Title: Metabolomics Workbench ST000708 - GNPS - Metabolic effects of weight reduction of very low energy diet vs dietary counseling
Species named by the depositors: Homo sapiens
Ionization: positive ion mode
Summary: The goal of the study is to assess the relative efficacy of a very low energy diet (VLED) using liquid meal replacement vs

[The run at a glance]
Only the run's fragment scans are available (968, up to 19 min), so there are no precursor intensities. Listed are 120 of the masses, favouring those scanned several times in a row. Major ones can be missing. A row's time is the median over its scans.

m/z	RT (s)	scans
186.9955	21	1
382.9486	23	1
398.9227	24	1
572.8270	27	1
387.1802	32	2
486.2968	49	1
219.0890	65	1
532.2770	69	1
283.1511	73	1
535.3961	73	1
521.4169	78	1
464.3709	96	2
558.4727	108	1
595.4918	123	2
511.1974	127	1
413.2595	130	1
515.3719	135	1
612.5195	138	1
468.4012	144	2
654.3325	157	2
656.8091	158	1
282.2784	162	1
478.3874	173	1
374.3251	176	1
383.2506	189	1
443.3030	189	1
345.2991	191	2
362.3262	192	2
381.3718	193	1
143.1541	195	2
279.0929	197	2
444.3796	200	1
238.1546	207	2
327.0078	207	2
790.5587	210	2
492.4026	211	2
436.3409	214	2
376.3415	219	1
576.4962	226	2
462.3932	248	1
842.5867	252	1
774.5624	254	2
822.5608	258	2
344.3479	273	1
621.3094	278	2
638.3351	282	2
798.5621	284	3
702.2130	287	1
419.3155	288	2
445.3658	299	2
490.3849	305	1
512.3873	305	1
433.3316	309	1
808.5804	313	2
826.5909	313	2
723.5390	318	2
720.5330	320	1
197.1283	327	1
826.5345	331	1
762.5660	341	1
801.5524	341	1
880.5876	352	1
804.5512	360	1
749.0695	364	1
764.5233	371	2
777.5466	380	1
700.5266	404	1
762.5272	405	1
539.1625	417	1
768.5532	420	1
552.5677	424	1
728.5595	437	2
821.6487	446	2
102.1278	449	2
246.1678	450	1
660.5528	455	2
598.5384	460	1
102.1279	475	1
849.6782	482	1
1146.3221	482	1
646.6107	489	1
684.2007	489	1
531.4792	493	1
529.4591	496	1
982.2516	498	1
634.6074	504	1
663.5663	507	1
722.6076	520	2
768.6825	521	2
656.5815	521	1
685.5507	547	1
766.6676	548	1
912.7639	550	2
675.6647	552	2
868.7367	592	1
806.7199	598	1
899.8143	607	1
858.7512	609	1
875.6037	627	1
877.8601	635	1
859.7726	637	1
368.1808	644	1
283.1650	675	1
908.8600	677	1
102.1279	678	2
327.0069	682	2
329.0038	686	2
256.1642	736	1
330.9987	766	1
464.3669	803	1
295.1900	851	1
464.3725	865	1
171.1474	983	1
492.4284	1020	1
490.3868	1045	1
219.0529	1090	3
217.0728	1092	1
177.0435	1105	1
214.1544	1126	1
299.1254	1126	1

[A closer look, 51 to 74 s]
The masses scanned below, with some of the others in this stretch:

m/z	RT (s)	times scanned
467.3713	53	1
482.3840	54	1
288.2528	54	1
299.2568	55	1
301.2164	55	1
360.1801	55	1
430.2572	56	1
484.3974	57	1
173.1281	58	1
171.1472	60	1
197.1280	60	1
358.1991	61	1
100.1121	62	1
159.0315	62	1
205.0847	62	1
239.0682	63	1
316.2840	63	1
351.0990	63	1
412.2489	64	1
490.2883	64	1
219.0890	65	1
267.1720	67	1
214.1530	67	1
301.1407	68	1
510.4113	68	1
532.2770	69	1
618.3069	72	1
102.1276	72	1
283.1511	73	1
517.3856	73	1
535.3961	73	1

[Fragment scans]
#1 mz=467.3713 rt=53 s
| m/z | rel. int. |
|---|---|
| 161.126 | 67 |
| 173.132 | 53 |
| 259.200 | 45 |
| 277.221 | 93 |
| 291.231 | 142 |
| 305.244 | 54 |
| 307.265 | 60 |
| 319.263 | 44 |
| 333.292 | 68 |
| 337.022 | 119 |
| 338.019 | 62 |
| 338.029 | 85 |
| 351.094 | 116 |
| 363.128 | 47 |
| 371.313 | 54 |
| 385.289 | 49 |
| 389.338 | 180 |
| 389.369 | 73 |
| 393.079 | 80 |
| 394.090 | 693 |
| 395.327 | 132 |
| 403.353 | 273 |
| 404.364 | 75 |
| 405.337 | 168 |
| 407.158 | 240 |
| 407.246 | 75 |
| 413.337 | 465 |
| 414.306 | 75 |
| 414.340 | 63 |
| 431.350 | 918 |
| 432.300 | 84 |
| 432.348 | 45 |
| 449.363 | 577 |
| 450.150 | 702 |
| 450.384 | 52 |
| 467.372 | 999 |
Best ion formula, uncertain: C28H51O5+. This scan alone may not settle the call.

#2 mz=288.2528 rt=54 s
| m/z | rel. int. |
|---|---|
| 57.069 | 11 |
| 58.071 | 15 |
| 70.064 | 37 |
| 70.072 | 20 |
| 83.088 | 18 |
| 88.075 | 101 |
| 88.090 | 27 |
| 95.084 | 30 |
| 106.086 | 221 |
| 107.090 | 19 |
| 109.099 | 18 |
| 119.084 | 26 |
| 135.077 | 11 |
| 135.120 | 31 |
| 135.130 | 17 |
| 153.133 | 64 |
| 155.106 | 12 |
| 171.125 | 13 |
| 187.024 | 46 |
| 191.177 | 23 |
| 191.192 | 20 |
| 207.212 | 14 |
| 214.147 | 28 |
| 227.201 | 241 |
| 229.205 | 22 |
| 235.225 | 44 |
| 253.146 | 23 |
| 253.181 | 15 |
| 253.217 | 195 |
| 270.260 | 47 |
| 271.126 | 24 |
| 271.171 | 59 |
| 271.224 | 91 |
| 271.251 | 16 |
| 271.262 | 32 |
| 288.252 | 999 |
Tentatively Lauryl diethanolamide, CCCCCCCCCCCC(=O)N(CCO)CCO or a related isomer (C16H33NO3, [M+H]+).
Fragment ions: 288.252 C16H34NO3+ precursor; 253.217 C16H29O2+ (loss of H2O + NH3); 227.201 C14H27O2+ (loss of C2H7NO); 155.106 C9H15O2+; 106.086 C4H12NO2+ (loss of C12H22O); 88.075 C4H10NO+; 70.064 C4H8N+; 57.069 C4H9+

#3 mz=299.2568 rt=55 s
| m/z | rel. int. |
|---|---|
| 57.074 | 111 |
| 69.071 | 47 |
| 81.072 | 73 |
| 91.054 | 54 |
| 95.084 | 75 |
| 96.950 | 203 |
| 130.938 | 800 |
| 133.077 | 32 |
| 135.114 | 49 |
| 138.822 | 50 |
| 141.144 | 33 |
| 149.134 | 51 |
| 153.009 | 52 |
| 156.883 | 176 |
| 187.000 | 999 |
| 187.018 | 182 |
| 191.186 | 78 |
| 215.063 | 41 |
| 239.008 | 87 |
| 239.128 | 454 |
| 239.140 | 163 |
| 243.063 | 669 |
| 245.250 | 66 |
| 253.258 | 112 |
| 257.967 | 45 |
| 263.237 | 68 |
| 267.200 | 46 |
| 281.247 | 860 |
C18H35O3+; most likely C18H34O3 as [M+H]+. No structure assigned. Some main peaks are unassigned, so the spectrum may be mixed.

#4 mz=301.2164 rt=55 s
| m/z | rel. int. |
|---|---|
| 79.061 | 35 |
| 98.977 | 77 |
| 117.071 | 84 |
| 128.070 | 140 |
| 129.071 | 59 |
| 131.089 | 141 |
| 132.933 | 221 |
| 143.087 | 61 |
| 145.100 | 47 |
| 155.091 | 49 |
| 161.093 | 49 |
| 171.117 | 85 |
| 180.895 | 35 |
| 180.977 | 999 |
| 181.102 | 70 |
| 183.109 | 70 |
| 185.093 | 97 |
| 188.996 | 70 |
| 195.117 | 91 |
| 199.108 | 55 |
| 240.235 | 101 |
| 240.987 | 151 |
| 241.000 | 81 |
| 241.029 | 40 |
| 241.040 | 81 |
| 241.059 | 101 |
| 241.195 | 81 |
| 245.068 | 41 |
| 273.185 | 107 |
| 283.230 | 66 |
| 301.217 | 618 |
Ion formula C20H29O2+; adduct and structure open. This scan alone may not settle the call. Some main peaks are unassigned, so the spectrum may be mixed.

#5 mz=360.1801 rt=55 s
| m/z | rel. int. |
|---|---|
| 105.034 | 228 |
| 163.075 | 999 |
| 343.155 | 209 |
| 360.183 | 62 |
Tentatively Di(propylene glycol) dibenzoate, CC(COCC(C)OC(=O)c1ccccc1)OC(=O)c1ccccc1 or a related isomer (C20H22O5, [M+NH4]+).
Fragment ions: 360.183 C20H26NO5+ precursor; 343.155 C20H23O5+ (loss of NH3); 163.075 C10H11O2+ (loss of C10H15NO3); 105.034 C7H5O+
Possible structures for C20H22O5 [M+NH4]+ (probability): 0.40 Di(propylene glycol) dibenzoate, CC(COCC(C)OC(=O)c1ccccc1)OC(=O)c1ccccc1; 0.08 3-(3-benzoyloxypropoxy)propyl benzoate, O=C(OCCCOCCCOC(=O)c1ccccc1)c1ccccc1; 0.04 2-(2-benzoyloxypropoxy)propyl benzoate, CC(COC(=O)c1ccccc1)OCC(C)OC(=O)c1ccccc1; 0.03 2-(1-benzoyloxypropan-2-yloxy)propyl benzoate, CC(COC(=O)c1ccccc1)OC(C)COC(=O)c1ccccc1; 0.45 other

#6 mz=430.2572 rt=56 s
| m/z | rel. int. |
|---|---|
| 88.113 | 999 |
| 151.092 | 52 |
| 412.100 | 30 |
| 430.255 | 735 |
Fragments with one fitting formula: 88.113 C5H14N+. Candidate ion formulas, none certain: C25H36NO5+, score 0.44. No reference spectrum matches.

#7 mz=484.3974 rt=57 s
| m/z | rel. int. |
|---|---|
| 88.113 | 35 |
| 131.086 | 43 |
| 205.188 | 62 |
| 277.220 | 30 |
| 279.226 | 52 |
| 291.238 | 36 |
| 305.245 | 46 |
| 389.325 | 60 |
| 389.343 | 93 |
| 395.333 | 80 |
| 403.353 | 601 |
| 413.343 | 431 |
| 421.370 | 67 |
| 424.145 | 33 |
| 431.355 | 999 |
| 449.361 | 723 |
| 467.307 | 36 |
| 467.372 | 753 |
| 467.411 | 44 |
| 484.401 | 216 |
Best ion formula, uncertain: C28H54NO5+. Another ion of the same compound would help confirm this.
Fragment ions: 484.401 C28H54NO5+ precursor; 467.372 C28H51O5+ (loss of NH3); 449.361 C28H49O4+ (loss of H2O + NH3); 413.343 C28H45O2+; 389.325 C22H45O5+ (loss of C6H9N)

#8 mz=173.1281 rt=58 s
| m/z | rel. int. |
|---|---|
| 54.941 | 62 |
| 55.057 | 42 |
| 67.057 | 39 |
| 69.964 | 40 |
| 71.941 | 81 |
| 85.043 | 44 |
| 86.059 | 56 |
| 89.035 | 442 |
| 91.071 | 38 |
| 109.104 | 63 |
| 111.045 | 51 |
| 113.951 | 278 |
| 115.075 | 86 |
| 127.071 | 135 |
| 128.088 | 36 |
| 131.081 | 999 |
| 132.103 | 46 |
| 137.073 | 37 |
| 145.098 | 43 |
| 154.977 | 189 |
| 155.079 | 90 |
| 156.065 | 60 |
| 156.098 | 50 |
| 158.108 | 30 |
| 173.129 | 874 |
Best ion formula, uncertain: C8H17N2O2+.
Fragment ions: 173.129 C8H17N2O2+ precursor; 131.081 C5H11N2O2+ (loss of C3H6); 115.075 C6H11O2+ (loss of C2H6N2); 89.035 C2H5N2O2+ (loss of C6H12); 86.059 C4H8NO+ (loss of C4H9NO)
Possible structures for C8H16N2O2 [M+H]+ (probability): 0.38 N,N'-di(propan-2-yl)oxamide, CC(C)NC(=O)C(=O)NC(C)C; 0.62 other

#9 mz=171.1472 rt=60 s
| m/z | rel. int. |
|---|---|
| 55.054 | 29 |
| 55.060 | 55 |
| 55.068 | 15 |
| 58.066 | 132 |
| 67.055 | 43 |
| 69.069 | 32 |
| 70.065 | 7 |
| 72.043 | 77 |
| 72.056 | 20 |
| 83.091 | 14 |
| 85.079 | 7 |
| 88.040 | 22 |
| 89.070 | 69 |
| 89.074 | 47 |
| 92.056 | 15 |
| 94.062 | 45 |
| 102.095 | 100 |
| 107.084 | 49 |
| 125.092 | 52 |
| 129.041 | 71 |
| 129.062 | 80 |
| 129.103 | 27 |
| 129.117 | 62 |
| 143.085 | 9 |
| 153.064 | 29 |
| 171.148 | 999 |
Fragments with one fitting formula: 89.070 C3H9N2O+, 69.069 C5H9+, 55.054 C4H7+. Formula: undetermined. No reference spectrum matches.

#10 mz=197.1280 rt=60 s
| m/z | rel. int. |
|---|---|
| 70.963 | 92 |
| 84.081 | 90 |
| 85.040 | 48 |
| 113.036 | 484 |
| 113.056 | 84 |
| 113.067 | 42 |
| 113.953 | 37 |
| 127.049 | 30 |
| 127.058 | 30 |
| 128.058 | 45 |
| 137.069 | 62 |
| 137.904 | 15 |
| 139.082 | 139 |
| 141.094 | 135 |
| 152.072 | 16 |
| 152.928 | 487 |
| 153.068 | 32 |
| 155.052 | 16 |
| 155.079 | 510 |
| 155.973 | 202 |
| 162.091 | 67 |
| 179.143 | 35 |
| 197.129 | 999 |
Best ion formula, uncertain: C10H17N2O2+. This scan alone may not settle the call.

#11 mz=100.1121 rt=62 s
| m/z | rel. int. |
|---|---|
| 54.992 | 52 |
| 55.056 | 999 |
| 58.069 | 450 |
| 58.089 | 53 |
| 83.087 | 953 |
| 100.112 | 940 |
Ion formula C6H14N+; adduct and structure open. This scan alone may not settle the call.

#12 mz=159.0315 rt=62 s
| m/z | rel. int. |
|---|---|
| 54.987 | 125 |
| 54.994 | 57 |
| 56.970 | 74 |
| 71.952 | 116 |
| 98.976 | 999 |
Likely inorganic or metal-containing ion.

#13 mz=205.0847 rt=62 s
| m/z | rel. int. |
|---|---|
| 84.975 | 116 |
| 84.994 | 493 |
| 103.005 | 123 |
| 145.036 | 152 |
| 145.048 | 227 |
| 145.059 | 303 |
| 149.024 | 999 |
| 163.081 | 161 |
[M+H-H2O]+ of C12H14O4; best candidate, uncertain: Monobutyl phthalate, CCCCOC(=O)c1ccccc1C(=O)O.

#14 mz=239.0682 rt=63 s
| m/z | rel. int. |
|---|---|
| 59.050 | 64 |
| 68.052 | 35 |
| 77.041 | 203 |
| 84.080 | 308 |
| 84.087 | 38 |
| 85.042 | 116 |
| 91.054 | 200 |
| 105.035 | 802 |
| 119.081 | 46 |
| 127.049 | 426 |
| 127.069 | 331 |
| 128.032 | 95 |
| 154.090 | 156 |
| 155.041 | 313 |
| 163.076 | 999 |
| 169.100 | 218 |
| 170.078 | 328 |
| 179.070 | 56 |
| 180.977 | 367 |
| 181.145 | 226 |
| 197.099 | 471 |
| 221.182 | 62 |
Fragments with one fitting formula: 91.054 C7H7+, 84.080 C5H10N+, 59.050 C3H7O+. Possible markers: 91.054 (benzyl or tropylium), 84.080 (lysine or pipecolate immonium). Formula: undetermined. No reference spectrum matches.

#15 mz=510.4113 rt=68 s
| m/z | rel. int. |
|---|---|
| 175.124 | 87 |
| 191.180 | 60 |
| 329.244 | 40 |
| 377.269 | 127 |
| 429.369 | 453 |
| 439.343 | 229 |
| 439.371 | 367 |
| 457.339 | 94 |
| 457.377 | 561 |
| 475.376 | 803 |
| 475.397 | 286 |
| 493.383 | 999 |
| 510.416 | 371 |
Precursor loses NH3 to 493.383, H2O + NH3 to 475.376. Formula: undetermined. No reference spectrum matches.

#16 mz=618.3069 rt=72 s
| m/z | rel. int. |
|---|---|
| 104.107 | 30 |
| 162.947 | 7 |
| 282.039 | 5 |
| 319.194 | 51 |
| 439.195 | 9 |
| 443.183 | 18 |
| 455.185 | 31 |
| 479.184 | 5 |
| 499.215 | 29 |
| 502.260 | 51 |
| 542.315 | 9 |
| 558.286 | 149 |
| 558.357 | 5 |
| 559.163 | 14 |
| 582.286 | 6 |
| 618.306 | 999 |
Precursor loses C2H4O2 to 558.286. Fragments with one fitting formula: 104.107 C5H14NO+. Possible markers: 104.107 (choline). Formula: undetermined. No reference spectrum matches.

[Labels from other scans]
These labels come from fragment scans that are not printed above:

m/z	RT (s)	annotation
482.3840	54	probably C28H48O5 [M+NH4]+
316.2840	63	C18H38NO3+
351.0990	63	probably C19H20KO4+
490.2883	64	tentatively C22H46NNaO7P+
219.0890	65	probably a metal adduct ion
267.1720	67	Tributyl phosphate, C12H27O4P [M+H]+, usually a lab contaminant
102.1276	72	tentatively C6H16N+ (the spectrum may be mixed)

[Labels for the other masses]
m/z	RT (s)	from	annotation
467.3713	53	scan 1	tentatively C28H51O5+
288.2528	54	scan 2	tentatively Lauryl diethanolamide or an isomer, C16H33NO3 [M+H]+, usually a lab contaminant
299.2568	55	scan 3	probably C18H34O3 [M+H]+ (the spectrum may be mixed)
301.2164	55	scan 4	probably C20H29O2+ (the spectrum may be mixed)
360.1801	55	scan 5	tentatively Di(propylene glycol) dibenzoate or an isomer, C20H22O5 [M+NH4]+, usually a lab contaminant
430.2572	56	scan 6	not assigned
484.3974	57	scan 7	tentatively C28H54NO5+
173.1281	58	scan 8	tentatively C8H17N2O2+
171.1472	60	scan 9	not assigned
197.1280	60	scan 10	tentatively C10H17N2O2+
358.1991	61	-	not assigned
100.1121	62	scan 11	probably C6H14N+
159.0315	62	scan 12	probably an inorganic or metal-containing ion
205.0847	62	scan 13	tentatively Monobutyl phthalate, C12H14O4 [M+H-H2O]+, usually a lab contaminant
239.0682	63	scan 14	not assigned
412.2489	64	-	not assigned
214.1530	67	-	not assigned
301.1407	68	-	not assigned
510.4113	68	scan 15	not assigned
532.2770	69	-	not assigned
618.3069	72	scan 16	not assigned
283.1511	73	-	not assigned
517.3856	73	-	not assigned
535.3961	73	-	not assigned